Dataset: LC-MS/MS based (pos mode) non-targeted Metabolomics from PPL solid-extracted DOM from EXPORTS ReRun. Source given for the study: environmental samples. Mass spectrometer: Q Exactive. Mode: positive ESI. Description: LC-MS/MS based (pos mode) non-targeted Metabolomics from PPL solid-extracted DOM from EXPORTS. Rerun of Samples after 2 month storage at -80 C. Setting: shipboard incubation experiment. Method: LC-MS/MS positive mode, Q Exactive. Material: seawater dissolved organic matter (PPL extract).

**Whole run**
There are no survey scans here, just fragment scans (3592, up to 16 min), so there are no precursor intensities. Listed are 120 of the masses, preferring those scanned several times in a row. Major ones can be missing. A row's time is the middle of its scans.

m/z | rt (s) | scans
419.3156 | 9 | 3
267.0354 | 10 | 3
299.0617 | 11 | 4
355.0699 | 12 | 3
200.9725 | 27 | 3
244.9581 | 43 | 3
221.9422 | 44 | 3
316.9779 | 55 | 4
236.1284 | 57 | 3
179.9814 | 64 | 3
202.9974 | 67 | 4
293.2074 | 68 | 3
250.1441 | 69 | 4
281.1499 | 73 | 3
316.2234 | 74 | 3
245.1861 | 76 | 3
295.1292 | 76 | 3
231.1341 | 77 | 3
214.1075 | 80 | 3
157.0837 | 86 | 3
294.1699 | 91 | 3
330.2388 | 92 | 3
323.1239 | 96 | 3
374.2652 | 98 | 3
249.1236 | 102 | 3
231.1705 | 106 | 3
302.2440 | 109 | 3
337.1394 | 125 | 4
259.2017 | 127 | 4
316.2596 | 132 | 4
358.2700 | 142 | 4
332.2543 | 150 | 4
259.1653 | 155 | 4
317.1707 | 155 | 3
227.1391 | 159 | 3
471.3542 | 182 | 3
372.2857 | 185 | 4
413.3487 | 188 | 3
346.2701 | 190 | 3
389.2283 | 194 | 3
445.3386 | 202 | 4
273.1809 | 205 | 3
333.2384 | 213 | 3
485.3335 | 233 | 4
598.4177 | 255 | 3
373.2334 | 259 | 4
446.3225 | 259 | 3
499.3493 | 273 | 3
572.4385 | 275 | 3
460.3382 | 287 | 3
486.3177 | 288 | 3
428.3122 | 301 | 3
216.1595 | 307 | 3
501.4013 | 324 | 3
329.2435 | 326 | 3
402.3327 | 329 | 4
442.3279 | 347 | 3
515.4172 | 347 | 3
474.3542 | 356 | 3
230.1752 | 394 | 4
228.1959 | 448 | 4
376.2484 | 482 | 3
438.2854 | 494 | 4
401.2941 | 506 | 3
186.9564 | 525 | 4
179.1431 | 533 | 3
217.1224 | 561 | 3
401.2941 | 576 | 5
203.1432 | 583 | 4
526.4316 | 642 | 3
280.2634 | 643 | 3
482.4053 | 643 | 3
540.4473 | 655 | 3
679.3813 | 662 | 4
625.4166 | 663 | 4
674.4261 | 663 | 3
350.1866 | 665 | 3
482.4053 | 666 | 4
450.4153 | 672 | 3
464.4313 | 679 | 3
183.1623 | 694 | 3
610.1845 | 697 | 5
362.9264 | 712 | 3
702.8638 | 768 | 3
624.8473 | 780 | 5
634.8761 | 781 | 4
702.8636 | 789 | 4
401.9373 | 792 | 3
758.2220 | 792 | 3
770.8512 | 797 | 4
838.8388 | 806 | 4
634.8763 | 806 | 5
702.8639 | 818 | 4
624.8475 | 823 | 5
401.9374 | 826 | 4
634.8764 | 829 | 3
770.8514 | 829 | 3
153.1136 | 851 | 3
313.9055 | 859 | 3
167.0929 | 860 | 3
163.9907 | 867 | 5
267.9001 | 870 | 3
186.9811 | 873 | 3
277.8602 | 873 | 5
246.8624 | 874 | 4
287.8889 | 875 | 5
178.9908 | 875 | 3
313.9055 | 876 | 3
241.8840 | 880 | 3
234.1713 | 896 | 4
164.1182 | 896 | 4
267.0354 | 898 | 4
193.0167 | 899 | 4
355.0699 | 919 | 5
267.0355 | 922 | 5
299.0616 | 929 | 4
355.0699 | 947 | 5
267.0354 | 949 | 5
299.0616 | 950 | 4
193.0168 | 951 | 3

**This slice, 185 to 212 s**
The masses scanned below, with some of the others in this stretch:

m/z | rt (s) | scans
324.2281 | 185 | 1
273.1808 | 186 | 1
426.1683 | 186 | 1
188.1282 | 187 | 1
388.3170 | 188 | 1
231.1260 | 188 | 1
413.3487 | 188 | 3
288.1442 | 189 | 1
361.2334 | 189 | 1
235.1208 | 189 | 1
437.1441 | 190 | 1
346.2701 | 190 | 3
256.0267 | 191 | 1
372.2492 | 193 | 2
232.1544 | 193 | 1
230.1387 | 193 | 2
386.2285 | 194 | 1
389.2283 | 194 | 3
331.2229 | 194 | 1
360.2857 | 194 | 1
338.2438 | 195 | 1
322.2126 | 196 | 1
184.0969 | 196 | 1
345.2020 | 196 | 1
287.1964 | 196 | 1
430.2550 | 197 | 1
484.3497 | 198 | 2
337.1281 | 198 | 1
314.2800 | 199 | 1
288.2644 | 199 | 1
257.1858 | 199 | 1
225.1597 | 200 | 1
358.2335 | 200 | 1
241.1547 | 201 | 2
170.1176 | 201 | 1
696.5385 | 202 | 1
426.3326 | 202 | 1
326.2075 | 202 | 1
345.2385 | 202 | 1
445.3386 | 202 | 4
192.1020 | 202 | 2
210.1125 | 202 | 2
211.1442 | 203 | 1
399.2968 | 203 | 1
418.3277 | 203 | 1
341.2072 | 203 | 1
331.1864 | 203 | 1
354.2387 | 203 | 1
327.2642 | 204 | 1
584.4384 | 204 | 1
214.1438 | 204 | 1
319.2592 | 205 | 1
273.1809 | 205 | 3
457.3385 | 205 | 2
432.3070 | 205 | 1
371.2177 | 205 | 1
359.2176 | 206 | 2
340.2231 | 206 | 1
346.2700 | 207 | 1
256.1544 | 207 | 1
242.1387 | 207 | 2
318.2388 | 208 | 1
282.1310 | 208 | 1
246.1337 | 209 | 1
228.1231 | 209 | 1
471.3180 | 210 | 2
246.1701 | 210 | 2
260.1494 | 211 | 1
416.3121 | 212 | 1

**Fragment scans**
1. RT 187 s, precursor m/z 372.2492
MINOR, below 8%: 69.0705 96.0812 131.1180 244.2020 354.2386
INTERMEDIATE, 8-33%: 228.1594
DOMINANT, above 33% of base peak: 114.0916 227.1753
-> Composition C18H34N3O5+; not identified further.
Peak formulas, by exact mass:
m/z 354.2386 C18H32N3O4+ (loss of H2O)
m/z 228.1594 C12H22NO3+ (loss of C6H12N2O2)
m/z 227.1753 C12H23N2O2+ (loss of C6H11NO3)
m/z 131.1180 C6H15N2O+
m/z 114.0916 C6H12NO+
m/z 96.0812 C6H10N+

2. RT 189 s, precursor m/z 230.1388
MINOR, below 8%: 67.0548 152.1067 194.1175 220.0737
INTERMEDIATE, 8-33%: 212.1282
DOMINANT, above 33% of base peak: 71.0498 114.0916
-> C11H20NO4+; most likely C11H19NO4 as [M+H]+. No structure assigned.
Ranked candidates for C11H19NO4 [M+H]+:
CC(=O)CCC(=O)NCCCCCC(=O)O (in silico) (0.12)
something else (0.88)
Peak formulas, by exact mass:
m/z 212.1282 C11H18NO3+ (loss of H2O)
m/z 194.1175 C11H16NO2+ (loss of 2 H2O)
m/z 152.1067 C9H14NO+ (loss of C2H6O3)
m/z 114.0916 C6H12NO+ (loss of C5H8O3)
m/z 71.0498 C4H7O+ (loss of C7H13NO3)
m/z 67.0548 C5H7+ (loss of C6H13NO4)

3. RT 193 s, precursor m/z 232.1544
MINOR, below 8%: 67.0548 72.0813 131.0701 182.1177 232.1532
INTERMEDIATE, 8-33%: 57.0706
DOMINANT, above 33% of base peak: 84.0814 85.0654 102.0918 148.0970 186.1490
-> Level 3: related to the [M+H]+ ion of Thr-C5:0, CCCCC(=O)NC(C(=O)O)C(C)O, with +C2H4 (+28.0313 Da). Formula C11H21NO4, [M+H]+. Treat the relationship as a lead only.
Peak formulas, by exact mass:
m/z 232.1532 C11H22NO4+ precursor
m/z 148.0970 C6H14NO3+ (loss of C5H8O)
m/z 102.0918 C5H12NO+ (loss of C6H10O3)
m/z 85.0654 C5H9O+ (loss of C6H13NO3)
m/z 84.0814 C5H10N+ (loss of C6H12O4)
m/z 57.0706 C4H9+ (loss of C7H13NO4)

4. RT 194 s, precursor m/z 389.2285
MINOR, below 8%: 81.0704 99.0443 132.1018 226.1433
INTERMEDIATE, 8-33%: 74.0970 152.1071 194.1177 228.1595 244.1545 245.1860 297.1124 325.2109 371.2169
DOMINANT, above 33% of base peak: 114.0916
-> C18H33N2O7+; most likely C18H32N2O7 as [M+H]+. No structure assigned.
Peak formulas, by exact mass:
m/z 245.1860 C12H25N2O3+ (loss of C6H8O4)
m/z 244.1545 C12H22NO4+ (loss of C6H11NO3)
m/z 228.1595 C12H22NO3+ (loss of C6H11NO4)
m/z 194.1177 C11H16NO2+ (loss of C7H17NO5)
m/z 152.1071 C9H14NO+
m/z 132.1018 C6H14NO2+
m/z 114.0916 C6H12NO+
m/z 99.0443 C5H7O2+
m/z 81.0704 C6H9+
m/z 74.0970 C4H12N+

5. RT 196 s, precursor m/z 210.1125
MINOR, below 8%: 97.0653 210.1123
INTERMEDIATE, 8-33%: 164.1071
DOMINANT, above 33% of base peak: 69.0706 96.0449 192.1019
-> C11H16NO3+; most likely C11H15NO3 as [M+H]+. No structure assigned.
Ranked candidates for C11H15NO3 [M+H]+:
6-(2-oxo-1-pyridinyl)hexanoic acid, O=C(O)CCCCCn1ccccc1=O (0.09)
6-(2-methylidene-5-oxopyrrol-1-yl)hexanoic acid, C=C1C=CC(=O)N1CCCCCC(=O)O (0.05)
something else (0.86)
Peak formulas, by exact mass:
m/z 210.1123 C11H16NO3+ precursor
m/z 192.1019 C11H14NO2+ (loss of H2O)
m/z 164.1071 C10H14NO+ (loss of CH2O2)
m/z 96.0449 C5H6NO+ (loss of C6H10O2)
m/z 69.0706 C5H9+ (loss of C6H7NO3)

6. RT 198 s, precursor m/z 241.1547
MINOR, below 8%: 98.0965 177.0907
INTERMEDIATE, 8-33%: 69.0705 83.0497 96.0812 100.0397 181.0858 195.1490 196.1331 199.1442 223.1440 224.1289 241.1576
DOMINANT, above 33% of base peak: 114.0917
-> Composition C12H21N2O3+; not identified further.
Peak formulas, by exact mass:
m/z 241.1576 C12H21N2O3+ precursor
m/z 224.1289 C12H18NO3+ (loss of NH3)
m/z 223.1440 C12H19N2O2+ (loss of H2O)
m/z 199.1442 C10H19N2O2+ (loss of C2H2O)
m/z 196.1331 C11H18NO2+ (loss of CH3NO)
m/z 195.1490 C11H19N2O+ (loss of CH2O2)
m/z 181.0858 C10H13O3+ (loss of C2H8N2)
m/z 177.0907 C11H13O2+
m/z 114.0917 C6H12NO+ (loss of C6H9NO2)
m/z 100.0397 C4H6NO2+ (loss of C8H15NO)
m/z 98.0965 C6H12N+ (loss of C6H9NO3)
m/z 96.0812 C6H10N+ (loss of C6H11NO3)
m/z 83.0497 C5H7O+ (loss of C7H14N2O2)
m/z 69.0705 C5H9+ (loss of C7H12N2O3)

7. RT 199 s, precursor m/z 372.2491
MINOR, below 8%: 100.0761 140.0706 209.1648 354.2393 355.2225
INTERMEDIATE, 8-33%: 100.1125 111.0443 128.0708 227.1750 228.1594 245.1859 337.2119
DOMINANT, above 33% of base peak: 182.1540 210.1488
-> Composition C18H34N3O5+; not identified further.
Peak formulas, by exact mass:
m/z 355.2225 C18H31N2O5+ (loss of NH3)
m/z 354.2393 C18H32N3O4+ (loss of H2O)
m/z 337.2119 C18H29N2O4+ (loss of H2O + NH3)
m/z 245.1859 C12H25N2O3+ (loss of C6H9NO2)
m/z 228.1594 C12H22NO3+ (loss of C6H12N2O2)
m/z 227.1750 C12H23N2O2+ (loss of C6H11NO3)
m/z 210.1488 C12H20NO2+ (loss of C6H14N2O3)
m/z 209.1648 C12H21N2O+ (loss of C6H13NO4)
m/z 182.1540 C11H20NO+ (loss of C7H14N2O4)
m/z 140.0706 C7H10NO2+
m/z 128.0708 C6H10NO2+
m/z 111.0443 C6H7O2+
m/z 100.1125 C6H14N+
m/z 100.0761 C5H10NO+

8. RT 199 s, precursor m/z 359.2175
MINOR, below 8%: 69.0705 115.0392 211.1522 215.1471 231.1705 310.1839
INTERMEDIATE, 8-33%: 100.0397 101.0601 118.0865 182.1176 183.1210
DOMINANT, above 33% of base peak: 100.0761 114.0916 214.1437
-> C17H31N2O6+; most likely C17H30N2O6 as [M+H]+. No structure assigned.
Ranked candidates for C17H30N2O6 [M+H]+:
O=C(O)CCCCNC(=O)CCCCCNC(=O)CCCCC(=O)O (in silico) (0.17)
something else (0.83)
Peak formulas, by exact mass:
m/z 231.1705 C11H23N2O3+ (loss of C6H8O3)
m/z 214.1437 C11H20NO3+ (loss of C6H11NO3)
m/z 182.1176 C10H16NO2+ (loss of C7H15NO4)
m/z 118.0865 C5H12NO2+
m/z 115.0392 C5H7O3+
m/z 114.0916 C6H12NO+
m/z 101.0601 C5H9O2+
m/z 100.0761 C5H10NO+
m/z 100.0397 C4H6NO2+
m/z 69.0705 C5H9+

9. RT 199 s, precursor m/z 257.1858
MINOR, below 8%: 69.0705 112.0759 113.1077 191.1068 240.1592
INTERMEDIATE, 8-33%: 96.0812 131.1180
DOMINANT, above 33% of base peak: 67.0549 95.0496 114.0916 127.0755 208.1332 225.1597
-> C13H25N2O3+; most likely C13H24N2O3 as [M+H]+. No structure assigned.
Peak formulas, by exact mass:
m/z 225.1597 C12H21N2O2+ (loss of CH4O)
m/z 208.1332 C12H18NO2+
m/z 131.1180 C6H15N2O+ (loss of C7H10O2)
m/z 127.0755 C7H11O2+ (loss of C6H14N2O)
m/z 114.0916 C6H12NO+ (loss of C7H13NO2)
m/z 113.1077 C6H13N2+ (loss of C7H12O3)
m/z 96.0812 C6H10N+ (loss of C7H15NO3)
m/z 95.0496 C6H7O+ (loss of C7H18N2O2)
m/z 67.0549 C5H7+ (loss of C8H18N2O3)

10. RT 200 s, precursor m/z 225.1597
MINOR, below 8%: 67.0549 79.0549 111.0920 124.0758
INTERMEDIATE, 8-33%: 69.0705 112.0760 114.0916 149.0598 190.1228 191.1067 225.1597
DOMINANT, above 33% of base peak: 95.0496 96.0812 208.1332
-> Composition C12H21N2O2+; not identified further.
Peak formulas, by exact mass:
m/z 225.1597 C12H21N2O2+ precursor
m/z 208.1332 C12H18NO2+ (loss of NH3)
m/z 190.1228 C12H16NO+ (loss of H2O + NH3)
m/z 124.0758 C7H10NO+ (loss of C5H11NO)
m/z 114.0916 C6H12NO+ (loss of C6H9NO)
m/z 112.0760 C6H10NO+ (loss of C6H11NO)
m/z 96.0812 C6H10N+ (loss of C6H11NO2)
m/z 95.0496 C6H7O+ (loss of C6H14N2O)
m/z 69.0705 C5H9+ (loss of C7H12N2O2)

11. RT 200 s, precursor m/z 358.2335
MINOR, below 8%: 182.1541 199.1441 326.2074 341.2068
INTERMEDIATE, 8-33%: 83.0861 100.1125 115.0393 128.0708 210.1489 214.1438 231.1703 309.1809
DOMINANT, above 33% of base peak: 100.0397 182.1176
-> C17H32N3O5+; most likely C17H31N3O5 as [M+H]+. No structure assigned.
Peak formulas, by exact mass:
m/z 341.2068 C17H29N2O5+ (loss of NH3)
m/z 326.2074 C16H28N3O4+ (loss of CH4O)
m/z 309.1809 C16H25N2O4+
m/z 231.1703 C11H23N2O3+ (loss of C6H9NO2)
m/z 214.1438 C11H20NO3+ (loss of C6H12N2O2)
m/z 210.1489 C12H20NO2+ (loss of C5H12N2O3)
m/z 199.1441 C10H19N2O2+ (loss of C7H13NO3)
m/z 182.1541 C11H20NO+ (loss of C6H12N2O4)
m/z 182.1176 C10H16NO2+ (loss of C7H16N2O3)
m/z 128.0708 C6H10NO2+
m/z 115.0393 C5H7O3+
m/z 100.1125 C6H14N+
m/z 100.0397 C4H6NO2+
m/z 83.0861 C6H11+

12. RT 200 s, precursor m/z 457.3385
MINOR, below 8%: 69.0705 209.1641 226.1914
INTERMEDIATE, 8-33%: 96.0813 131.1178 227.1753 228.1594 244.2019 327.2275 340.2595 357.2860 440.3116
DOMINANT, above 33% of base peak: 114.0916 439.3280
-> C23H45N4O5+; most likely C23H44N4O5 as [M+H]+. No structure assigned.
Peak formulas, by exact mass:
m/z 440.3116 C23H42N3O5+ (loss of NH3)
m/z 439.3280 C23H43N4O4+ (loss of H2O)
m/z 357.2860 C18H37N4O3+ (loss of C5H8O2)
m/z 340.2595 C18H34N3O3+ (loss of C5H11NO2)
m/z 244.2019 C12H26N3O2+
m/z 228.1594 C12H22NO3+
m/z 227.1753 C12H23N2O2+
m/z 226.1914 C12H24N3O+
m/z 131.1178 C6H15N2O+
m/z 114.0916 C6H12NO+
m/z 96.0813 C6H10N+
m/z 69.0705 C5H9+

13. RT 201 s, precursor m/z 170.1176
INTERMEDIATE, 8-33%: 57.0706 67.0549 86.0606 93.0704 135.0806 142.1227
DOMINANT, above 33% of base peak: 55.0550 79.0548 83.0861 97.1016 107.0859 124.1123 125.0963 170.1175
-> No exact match. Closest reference: Azelaic acid, O=C(O)CCCCCCCC(=O)O ([M+H-H2O]+ 171.1016), shifted by -0.9840 (+HN -O). That gives C9H16NO2+. The formula is firmer than the structure.
Peak formulas, by exact mass:
m/z 170.1175 C9H16NO2+ precursor
m/z 135.0806 C9H11O+ (loss of H2O + NH3)
m/z 125.0963 C8H13O+ (loss of CH3NO)
m/z 124.1123 C8H14N+ (loss of CH2O2)
m/z 107.0859 C8H11+ (loss of CH5NO2)
m/z 97.1016 C7H13+ (loss of C2H3NO2)
m/z 93.0704 C7H9+ (loss of C2H7NO2)
m/z 86.0606 C4H8NO+ (loss of C5H8O)
m/z 83.0861 C6H11+ (loss of C3H5NO2)
m/z 79.0548 C6H7+ (loss of C3H9NO2)
m/z 67.0549 C5H7+ (loss of C4H9NO2)
m/z 55.0550 C4H7+ (loss of C5H9NO2)

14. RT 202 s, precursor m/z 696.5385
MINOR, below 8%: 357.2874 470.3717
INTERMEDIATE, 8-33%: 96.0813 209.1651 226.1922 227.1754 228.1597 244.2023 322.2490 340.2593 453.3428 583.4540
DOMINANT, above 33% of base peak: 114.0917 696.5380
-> C36H70N7O6+; most likely C36H69N7O6 as [M+H]+. No structure assigned.
Ranked candidates:
NCCCCCC(=O)NCCCCCC(=O)NCCCCCC(=O)NCCCCCC(=O)NCCCCCC(=O)NCCCCCC(N)=O as [M+H]+ (in silico) (0.19)
O=C1CCCCCNC(=O)CCCCCNC(=O)CCCCCNC(=O)CCCCCNC(=O)CCCCCNC(=O)CCCCCN1 as [M+NH4]+ (0.03)
something else (0.78)
Peak formulas, by exact mass:
m/z 696.5380 C36H70N7O6+ precursor
m/z 583.4540 C30H59N6O5+ (loss of C6H11NO)
m/z 470.3717 C24H48N5O4+
m/z 453.3428 C22H43N7O3+•
m/z 357.2874 C18H37N4O3+
m/z 322.2490 C18H32N3O2+
m/z 244.2023 C12H26N3O2+
m/z 228.1597 C12H22NO3+
m/z 227.1754 C12H23N2O2+
m/z 226.1922 C12H24N3O+
m/z 209.1651 C12H21N2O+
m/z 114.0917 C6H12NO+
m/z 96.0813 C6H10N+

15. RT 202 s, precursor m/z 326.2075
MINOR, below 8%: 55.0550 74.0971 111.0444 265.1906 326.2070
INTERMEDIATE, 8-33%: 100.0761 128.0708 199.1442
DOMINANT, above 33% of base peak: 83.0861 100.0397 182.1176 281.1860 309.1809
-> Composition C16H28N3O4+; not identified further.
Peak formulas, by exact mass:
m/z 326.2070 C16H28N3O4+ precursor
m/z 309.1809 C16H25N2O4+ (loss of NH3)
m/z 281.1860 C15H25N2O3+ (loss of CH3NO)
m/z 199.1442 C10H19N2O2+ (loss of C6H9NO2)
m/z 182.1176 C10H16NO2+ (loss of C6H12N2O2)
m/z 128.0708 C6H10NO2+ (loss of C10H18N2O2)
m/z 111.0444 C6H7O2+
m/z 100.0761 C5H10NO+
m/z 100.0397 C4H6NO2+
m/z 83.0861 C6H11+
m/z 55.0550 C4H7+

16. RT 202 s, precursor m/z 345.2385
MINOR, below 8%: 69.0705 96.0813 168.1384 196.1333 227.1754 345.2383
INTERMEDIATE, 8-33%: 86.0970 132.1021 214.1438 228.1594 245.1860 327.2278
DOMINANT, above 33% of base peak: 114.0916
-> Composition C17H33N2O5+; not identified further.
Peak formulas, by exact mass:
m/z 345.2383 C17H33N2O5+ precursor
m/z 327.2278 C17H31N2O4+ (loss of H2O)
m/z 245.1860 C12H25N2O3+ (loss of C5H8O2)
m/z 228.1594 C12H22NO3+ (loss of C5H11NO2)
m/z 227.1754 C12H23N2O2+ (loss of C5H10O3)
m/z 214.1438 C11H20NO3+ (loss of C6H13NO2)
m/z 196.1333 C11H18NO2+ (loss of C6H15NO3)
m/z 132.1021 C6H14NO2+
m/z 114.0916 C6H12NO+
m/z 96.0813 C6H10N+
m/z 86.0970 C5H12N+
m/z 69.0705 C5H9+

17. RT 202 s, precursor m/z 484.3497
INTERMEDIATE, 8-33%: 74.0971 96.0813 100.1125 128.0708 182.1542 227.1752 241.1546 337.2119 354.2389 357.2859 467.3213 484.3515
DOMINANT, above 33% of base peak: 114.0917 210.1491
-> C24H46N5O5+; most likely C24H45N5O5 as [M+H]+. No structure assigned.
Peak formulas, by exact mass:
m/z 484.3515 C24H46N5O5+ precursor
m/z 357.2859 C18H37N4O3+ (loss of C6H9NO2)
m/z 354.2389 C18H32N3O4+ (loss of C6H14N2O)
m/z 241.1546 C12H21N2O3+
m/z 227.1752 C12H23N2O2+
m/z 210.1491 C12H20NO2+
m/z 182.1542 C11H20NO+
m/z 128.0708 C6H10NO2+
m/z 114.0917 C6H12NO+
m/z 100.1125 C6H14N+
m/z 96.0813 C6H10N+
m/z 74.0971 C4H12N+

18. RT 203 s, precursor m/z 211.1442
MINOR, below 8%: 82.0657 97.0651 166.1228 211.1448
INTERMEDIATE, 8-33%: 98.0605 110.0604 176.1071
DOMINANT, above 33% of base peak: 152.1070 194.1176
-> Composition C11H19N2O2+; not identified further.
Peak formulas, by exact mass:
m/z 211.1448 C11H19N2O2+ precursor
m/z 194.1176 C11H16NO2+ (loss of NH3)
m/z 176.1071 C11H14NO+ (loss of H2O + NH3)
m/z 166.1228 C10H16NO+ (loss of CH3NO)
m/z 152.1070 C9H14NO+ (loss of C2H5NO)
m/z 110.0604 C6H8NO+ (loss of C5H11NO)
m/z 98.0605 C5H8NO+ (loss of C6H11NO)

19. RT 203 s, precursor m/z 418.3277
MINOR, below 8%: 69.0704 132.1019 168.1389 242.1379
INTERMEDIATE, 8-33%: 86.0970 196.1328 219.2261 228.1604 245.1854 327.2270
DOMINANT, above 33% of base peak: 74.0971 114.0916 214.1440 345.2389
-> By mass alone: 168.1389 C10H18NO+, 114.0916 C6H12NO+, 86.0970 C5H12N+, 74.0971 C4H12N+, 69.0704 C5H9+.

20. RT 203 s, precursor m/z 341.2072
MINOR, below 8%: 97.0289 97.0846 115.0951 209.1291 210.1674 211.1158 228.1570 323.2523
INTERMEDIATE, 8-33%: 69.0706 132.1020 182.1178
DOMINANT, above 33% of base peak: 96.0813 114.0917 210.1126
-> Elutes with scan 11, and the two masses fit one molecule, C17H31N3O5, as [M+H]+ there and [M+H-NH3]+ here. So this ion is probably C17H29N2O5+.
Peak formulas, by exact mass:
m/z 210.1126 C11H16NO3+ (loss of C6H13NO2)
m/z 209.1291 C11H17N2O2+ (loss of C6H12O3)
m/z 182.1178 C10H16NO2+ (loss of C7H13NO3)
m/z 132.1020 C6H14NO2+
m/z 114.0917 C6H12NO+
m/z 97.0289 C5H5O2+
m/z 96.0813 C6H10N+
m/z 69.0706 C5H9+

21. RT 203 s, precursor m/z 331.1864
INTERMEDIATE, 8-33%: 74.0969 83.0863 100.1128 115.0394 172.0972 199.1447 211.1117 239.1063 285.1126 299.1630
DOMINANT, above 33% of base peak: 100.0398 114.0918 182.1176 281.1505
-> C15H27N2O6+; most likely C15H26N2O6 as [M+H]+. No structure assigned.
Peak formulas, by exact mass:
m/z 281.1505 C14H21N2O4+
m/z 199.1447 C10H19N2O2+ (loss of C5H8O4)
m/z 182.1176 C10H16NO2+ (loss of C5H11NO4)
m/z 172.0972 C8H14NO3+ (loss of C7H13NO3)
m/z 115.0394 C5H7O3+
m/z 114.0918 C6H12NO+
m/z 100.1128 C6H14N+
m/z 100.0398 C4H6NO2+
m/z 83.0863 C6H11+
m/z 74.0969 C4H12N+

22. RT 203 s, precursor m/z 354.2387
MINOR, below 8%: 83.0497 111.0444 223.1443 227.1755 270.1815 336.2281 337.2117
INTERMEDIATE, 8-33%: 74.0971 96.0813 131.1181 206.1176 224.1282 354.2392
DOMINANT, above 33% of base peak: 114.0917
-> Composition C18H32N3O4+; not identified further.
Peak formulas, by exact mass:
m/z 354.2392 C18H32N3O4+ precursor
m/z 336.2281 C18H30N3O3+ (loss of H2O)
m/z 270.1815 C13H24N3O3+ (loss of C5H8O)
m/z 227.1755 C12H23N2O2+ (loss of C6H9NO2)
m/z 224.1282 C12H18NO3+ (loss of C6H14N2O)
m/z 223.1443 C12H19N2O2+ (loss of C6H13NO2)
m/z 206.1176 C12H16NO2+ (loss of C6H16N2O2)
m/z 131.1181 C6H15N2O+
m/z 114.0917 C6H12NO+
m/z 111.0444 C6H7O2+
m/z 96.0813 C6H10N+
m/z 83.0497 C5H7O+
m/z 74.0971 C4H12N+

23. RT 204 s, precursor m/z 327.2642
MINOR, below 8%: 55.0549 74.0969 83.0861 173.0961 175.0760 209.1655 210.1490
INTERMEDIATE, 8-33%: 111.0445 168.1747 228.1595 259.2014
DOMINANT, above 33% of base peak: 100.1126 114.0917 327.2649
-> C18H35N2O3+; most likely C18H34N2O3 as [M+H]+. No structure assigned.
Peak formulas, by exact mass:
m/z 327.2649 C18H35N2O3+ precursor
m/z 259.2014 C13H27N2O3+ (loss of C5H8)
m/z 228.1595 C12H22NO3+ (loss of C6H13N)
m/z 210.1490 C12H20NO2+ (loss of C6H15NO)
m/z 209.1655 C12H21N2O+ (loss of C6H14O2)
m/z 175.0760 C11H11O2+
m/z 173.0961 C12H13O+
m/z 168.1747 C11H22N+ (loss of C7H13NO3)
m/z 114.0917 C6H12NO+
m/z 111.0445 C6H7O2+
m/z 100.1126 C6H14N+
m/z 83.0861 C6H11+
m/z 74.0969 C4H12N+
m/z 55.0549 C4H7+

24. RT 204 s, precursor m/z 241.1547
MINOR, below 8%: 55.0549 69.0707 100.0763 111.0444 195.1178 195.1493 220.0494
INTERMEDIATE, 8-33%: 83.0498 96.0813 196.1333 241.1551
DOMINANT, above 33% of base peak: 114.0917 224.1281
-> Composition C12H21N2O3+; not identified further.
Ranked candidates for C12H20N2O3 [M+H]+:
O=C1CCCCC(=O)NC(=O)CCCCCN1 (in silico) (0.13)
something else (0.87)
Peak formulas, by exact mass:
m/z 241.1551 C12H21N2O3+ precursor
m/z 224.1281 C12H18NO3+ (loss of NH3)
m/z 196.1333 C11H18NO2+ (loss of CH3NO)
m/z 114.0917 C6H12NO+ (loss of C6H9NO2)
m/z 111.0444 C6H7O2+ (loss of C6H14N2O)
m/z 100.0763 C5H10NO+ (loss of C7H11NO2)
m/z 96.0813 C6H10N+ (loss of C6H11NO3)
m/z 83.0498 C5H7O+ (loss of C7H14N2O2)
m/z 69.0707 C5H9+ (loss of C7H12N2O3)

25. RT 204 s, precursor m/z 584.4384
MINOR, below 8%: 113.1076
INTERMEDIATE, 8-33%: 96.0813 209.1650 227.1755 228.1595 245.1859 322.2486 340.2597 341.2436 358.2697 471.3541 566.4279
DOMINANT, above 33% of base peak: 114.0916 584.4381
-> Likely NCCCCCC(=O)NCCCCCC(=O)NCCCCCC(=O)NCCCCCC(=O)NCCCCCC(=O)O (C30H57N5O6, [M+H]+).
Ranked candidates for C30H57N5O6 [M+H]+:
NCCCCCC(=O)NCCCCCC(=O)NCCCCCC(=O)NCCCCCC(=O)NCCCCCC(=O)O (0.80)
something else (0.20)
Peak formulas, by exact mass:
m/z 584.4381 C30H58N5O6+ precursor
m/z 566.4279 C30H56N5O5+ (loss of H2O)
m/z 471.3541 C24H47N4O5+ (loss of C6H11NO)
m/z 341.2436 C18H33N2O4+
m/z 340.2597 C18H34N3O3+
m/z 245.1859 C12H25N2O3+
m/z 228.1595 C12H22NO3+
m/z 227.1755 C12H23N2O2+
m/z 209.1650 C12H21N2O+
m/z 114.0916 C6H12NO+
m/z 113.1076 C6H13N2+
m/z 96.0813 C6H10N+

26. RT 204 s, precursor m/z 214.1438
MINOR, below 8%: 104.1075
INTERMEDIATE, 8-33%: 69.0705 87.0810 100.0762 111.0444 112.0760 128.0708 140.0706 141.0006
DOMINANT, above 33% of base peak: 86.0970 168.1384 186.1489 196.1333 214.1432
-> Composition C11H20NO3+; not identified further.
Peak formulas, by exact mass:
m/z 214.1432 C11H20NO3+ precursor
m/z 196.1333 C11H18NO2+ (loss of H2O)
m/z 186.1489 C10H20NO2+ (loss of CO)
m/z 168.1384 C10H18NO+ (loss of CH2O2)
m/z 140.0706 C7H10NO2+ (loss of C4H10O)
m/z 128.0708 C6H10NO2+ (loss of C5H10O)
m/z 112.0760 C6H10NO+ (loss of C5H10O2)
m/z 111.0444 C6H7O2+ (loss of C5H13NO)
m/z 104.1075 C5H14NO+ (loss of C6H6O2)
m/z 100.0762 C5H10NO+ (loss of C6H10O2)
m/z 87.0810 C5H11O+ (loss of C6H9NO2)
m/z 86.0970 C5H12N+ (loss of C6H8O3)
m/z 69.0705 C5H9+ (loss of C6H11NO3)

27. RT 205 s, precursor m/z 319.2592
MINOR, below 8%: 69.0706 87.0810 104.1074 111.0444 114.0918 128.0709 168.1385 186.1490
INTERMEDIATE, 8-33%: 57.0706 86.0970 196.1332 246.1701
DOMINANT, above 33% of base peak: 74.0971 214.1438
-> Best ion formula, uncertain: C16H35N2O4+.
Peak formulas, by exact mass:
m/z 246.1701 C12H24NO4+ (loss of C4H11N)
m/z 186.1490 C10H20NO2+ (loss of C6H15NO2)
m/z 168.1385 C10H18NO+
m/z 128.0709 C6H10NO2+
m/z 114.0918 C6H12NO+
m/z 111.0444 C6H7O2+
m/z 104.1074 C5H14NO+
m/z 86.0970 C5H12N+
m/z 74.0971 C4H12N+
m/z 69.0706 C5H9+
m/z 57.0706 C4H9+

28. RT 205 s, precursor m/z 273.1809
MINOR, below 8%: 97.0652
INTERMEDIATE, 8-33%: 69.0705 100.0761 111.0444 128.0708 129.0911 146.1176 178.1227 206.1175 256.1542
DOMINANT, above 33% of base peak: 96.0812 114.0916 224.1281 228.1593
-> Composition C13H25N2O4+; not identified further. Class: Fatty Acyls.
Peak formulas, by exact mass:
m/z 256.1542 C13H22NO4+ (loss of NH3)
m/z 228.1593 C12H22NO3+ (loss of CH3NO)
m/z 224.1281 C12H18NO3+
m/z 206.1175 C12H16NO2+
m/z 178.1227 C11H16NO+
m/z 146.1176 C7H16NO2+ (loss of C6H9NO2)
m/z 129.0911 C7H13O2+ (loss of C6H12N2O2)
m/z 128.0708 C6H10NO2+ (loss of C7H15NO2)
m/z 114.0916 C6H12NO+ (loss of C7H13NO3)
m/z 111.0444 C6H7O2+ (loss of C7H18N2O2)
m/z 100.0761 C5H10NO+ (loss of C8H15NO3)
m/z 97.0652 C6H9O+ (loss of C7H16N2O3)
m/z 96.0812 C6H10N+ (loss of C7H15NO4)
m/z 69.0705 C5H9+

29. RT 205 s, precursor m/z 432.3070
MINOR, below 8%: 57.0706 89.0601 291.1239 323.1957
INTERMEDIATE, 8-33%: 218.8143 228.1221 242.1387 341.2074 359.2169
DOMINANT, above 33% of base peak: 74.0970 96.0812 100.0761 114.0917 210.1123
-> Best ion formula, uncertain: C21H42N3O6+. A better scan would help confirm this.
Peak formulas, by exact mass:
m/z 242.1387 C12H20NO4+ (loss of C9H22N2O2)
m/z 210.1123 C11H16NO3+
m/z 114.0917 C6H12NO+
m/z 100.0761 C5H10NO+
m/z 96.0812 C6H10N+
m/z 74.0970 C4H12N+
m/z 57.0706 C4H9+

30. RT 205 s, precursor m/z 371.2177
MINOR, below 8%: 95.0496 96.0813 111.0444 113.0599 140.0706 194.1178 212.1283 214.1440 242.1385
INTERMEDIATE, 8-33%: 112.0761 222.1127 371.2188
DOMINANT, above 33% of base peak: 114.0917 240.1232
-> C18H31N2O6+; most likely C18H30N2O6 as [M+H]+. No structure assigned.
Peak formulas, by exact mass:
m/z 371.2188 C18H31N2O6+ precursor
m/z 242.1385 C12H20NO4+ (loss of C6H11NO2)
m/z 240.1232 C12H18NO4+ (loss of C6H13NO2)
m/z 222.1127 C12H16NO3+ (loss of C6H15NO3)
m/z 212.1283 C11H18NO3+ (loss of C7H13NO3)
m/z 194.1178 C11H16NO2+ (loss of C7H15NO4)
m/z 140.0706 C7H10NO2+
m/z 114.0917 C6H12NO+
m/z 112.0761 C6H10NO+
m/z 111.0444 C6H7O2+
m/z 96.0813 C6H10N+
m/z 95.0496 C6H7O+

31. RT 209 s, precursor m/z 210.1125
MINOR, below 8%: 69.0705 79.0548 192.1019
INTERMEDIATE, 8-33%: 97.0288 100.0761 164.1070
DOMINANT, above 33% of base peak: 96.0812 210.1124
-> Composition C11H16NO3+; not identified further.
Peak formulas, by exact mass:
m/z 210.1124 C11H16NO3+ precursor
m/z 192.1019 C11H14NO2+ (loss of H2O)
m/z 164.1070 C10H14NO+ (loss of CH2O2)
m/z 100.0761 C5H10NO+ (loss of C6H6O2)
m/z 97.0288 C5H5O2+ (loss of C6H11NO)
m/z 96.0812 C6H10N+ (loss of C5H6O3)
m/z 69.0705 C5H9+ (loss of C6H7NO3)

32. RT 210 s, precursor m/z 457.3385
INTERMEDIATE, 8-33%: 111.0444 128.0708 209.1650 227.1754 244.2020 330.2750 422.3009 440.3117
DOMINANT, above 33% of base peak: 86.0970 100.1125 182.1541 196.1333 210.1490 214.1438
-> C23H45N4O5+; most likely C23H44N4O5 as [M+H]+. No structure assigned.
Peak formulas, by exact mass:
m/z 440.3117 C23H42N3O5+ (loss of NH3)
m/z 330.2750 C17H36N3O3+ (loss of C6H9NO2)
m/z 244.2020 C12H26N3O2+
m/z 227.1754 C12H23N2O2+
m/z 214.1438 C11H20NO3+
m/z 210.1490 C12H20NO2+
m/z 209.1650 C12H21N2O+
m/z 196.1333 C11H18NO2+
m/z 182.1541 C11H20NO+
m/z 128.0708 C6H10NO2+
m/z 111.0444 C6H7O2+
m/z 100.1125 C6H14N+
m/z 86.0970 C5H12N+

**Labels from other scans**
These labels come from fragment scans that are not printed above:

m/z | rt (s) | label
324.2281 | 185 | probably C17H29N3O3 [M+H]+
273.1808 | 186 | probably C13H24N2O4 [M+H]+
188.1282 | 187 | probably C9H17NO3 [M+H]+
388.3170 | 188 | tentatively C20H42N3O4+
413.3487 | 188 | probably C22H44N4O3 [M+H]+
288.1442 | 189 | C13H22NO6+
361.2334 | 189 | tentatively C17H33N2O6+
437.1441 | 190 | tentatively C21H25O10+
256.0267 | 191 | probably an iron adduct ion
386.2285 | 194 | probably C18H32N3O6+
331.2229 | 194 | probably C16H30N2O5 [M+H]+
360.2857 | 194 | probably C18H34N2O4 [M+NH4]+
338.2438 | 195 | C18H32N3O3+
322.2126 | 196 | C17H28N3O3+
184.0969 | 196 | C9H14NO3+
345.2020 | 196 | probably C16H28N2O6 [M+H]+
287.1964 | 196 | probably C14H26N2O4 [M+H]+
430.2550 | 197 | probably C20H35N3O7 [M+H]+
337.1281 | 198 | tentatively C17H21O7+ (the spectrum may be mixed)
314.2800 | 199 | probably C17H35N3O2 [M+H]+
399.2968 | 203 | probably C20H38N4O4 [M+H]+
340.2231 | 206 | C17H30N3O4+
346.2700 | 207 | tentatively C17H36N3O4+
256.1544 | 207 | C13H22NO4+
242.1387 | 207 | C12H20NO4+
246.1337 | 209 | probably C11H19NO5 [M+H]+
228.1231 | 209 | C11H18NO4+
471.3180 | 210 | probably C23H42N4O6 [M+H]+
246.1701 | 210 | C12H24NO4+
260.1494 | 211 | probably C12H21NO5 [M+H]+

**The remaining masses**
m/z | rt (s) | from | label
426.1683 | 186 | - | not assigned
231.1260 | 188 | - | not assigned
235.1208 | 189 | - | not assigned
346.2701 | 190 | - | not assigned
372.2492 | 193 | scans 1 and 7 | C18H34N3O5+
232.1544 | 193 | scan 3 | probably C11H21NO4 [M+H]+
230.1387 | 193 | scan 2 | probably C11H19NO4 [M+H]+
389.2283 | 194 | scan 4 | probably C18H32N2O7 [M+H]+
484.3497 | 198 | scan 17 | probably C24H45N5O5 [M+H]+
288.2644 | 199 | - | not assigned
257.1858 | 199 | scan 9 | probably C13H24N2O3 [M+H]+
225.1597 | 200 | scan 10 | C12H21N2O2+
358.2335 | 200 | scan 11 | probably C17H31N3O5 [M+H]+
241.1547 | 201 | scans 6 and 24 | C12H21N2O3+
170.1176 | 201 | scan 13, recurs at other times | C9H16NO2+ (perhaps background, or a peak's tail)
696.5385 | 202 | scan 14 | probably C36H69N7O6 [M+H]+
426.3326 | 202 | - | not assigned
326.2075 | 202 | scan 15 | C16H28N3O4+
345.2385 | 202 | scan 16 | C17H33N2O5+
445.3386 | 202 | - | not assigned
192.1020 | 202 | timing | probably [M+H-H2O]+ of the molecule that gives 210.1125 (C11H15NO3)
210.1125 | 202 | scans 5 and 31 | probably C11H15NO3 [M+H]+
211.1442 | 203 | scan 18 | C11H19N2O2+
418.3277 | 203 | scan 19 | not assigned
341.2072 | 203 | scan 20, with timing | probably [M+H-NH3]+ of the molecule that gives 358.2335 (C17H31N3O5)
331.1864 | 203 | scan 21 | probably C15H26N2O6 [M+H]+
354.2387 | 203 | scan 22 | C18H32N3O4+
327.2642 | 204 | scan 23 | probably C18H34N2O3 [M+H]+
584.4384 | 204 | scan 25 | likely NCCCCCC(=O)NCCCCCC(=O)NCCCCCC(=O)NCCCCCC(=O)NCCCCCC(=O)O, C30H57N5O6 [M+H]+, usually a lab contaminant
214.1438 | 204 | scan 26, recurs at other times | C11H20NO3+ (perhaps background, or a peak's tail)
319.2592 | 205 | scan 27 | tentatively C16H35N2O4+
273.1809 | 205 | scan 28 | C13H25N2O4+
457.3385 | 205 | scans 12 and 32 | probably C23H44N4O5 [M+H]+
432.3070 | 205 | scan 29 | tentatively C21H42N3O6+
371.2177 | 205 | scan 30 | probably C18H30N2O6 [M+H]+
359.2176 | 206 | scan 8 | probably C17H30N2O6 [M+H]+
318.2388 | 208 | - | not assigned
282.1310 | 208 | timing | probably [M+Na]+ of the molecule that gives 260.1494 (C12H21NO5)
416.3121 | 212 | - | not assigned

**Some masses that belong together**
- At 200 s, 2 masses probably come from one molecule, C17H31N3O5: 358.2335 [M+H]+ and 341.2072 [M+H-NH3]+.
- At 202 s, 2 masses probably come from one molecule, C11H15NO3: 210.1125 [M+H]+ and 192.1020 [M+H-H2O]+.
- At 211 s, 2 masses probably come from one molecule, C12H21NO5: 260.1494 [M+H]+ and 282.1310 [M+Na]+.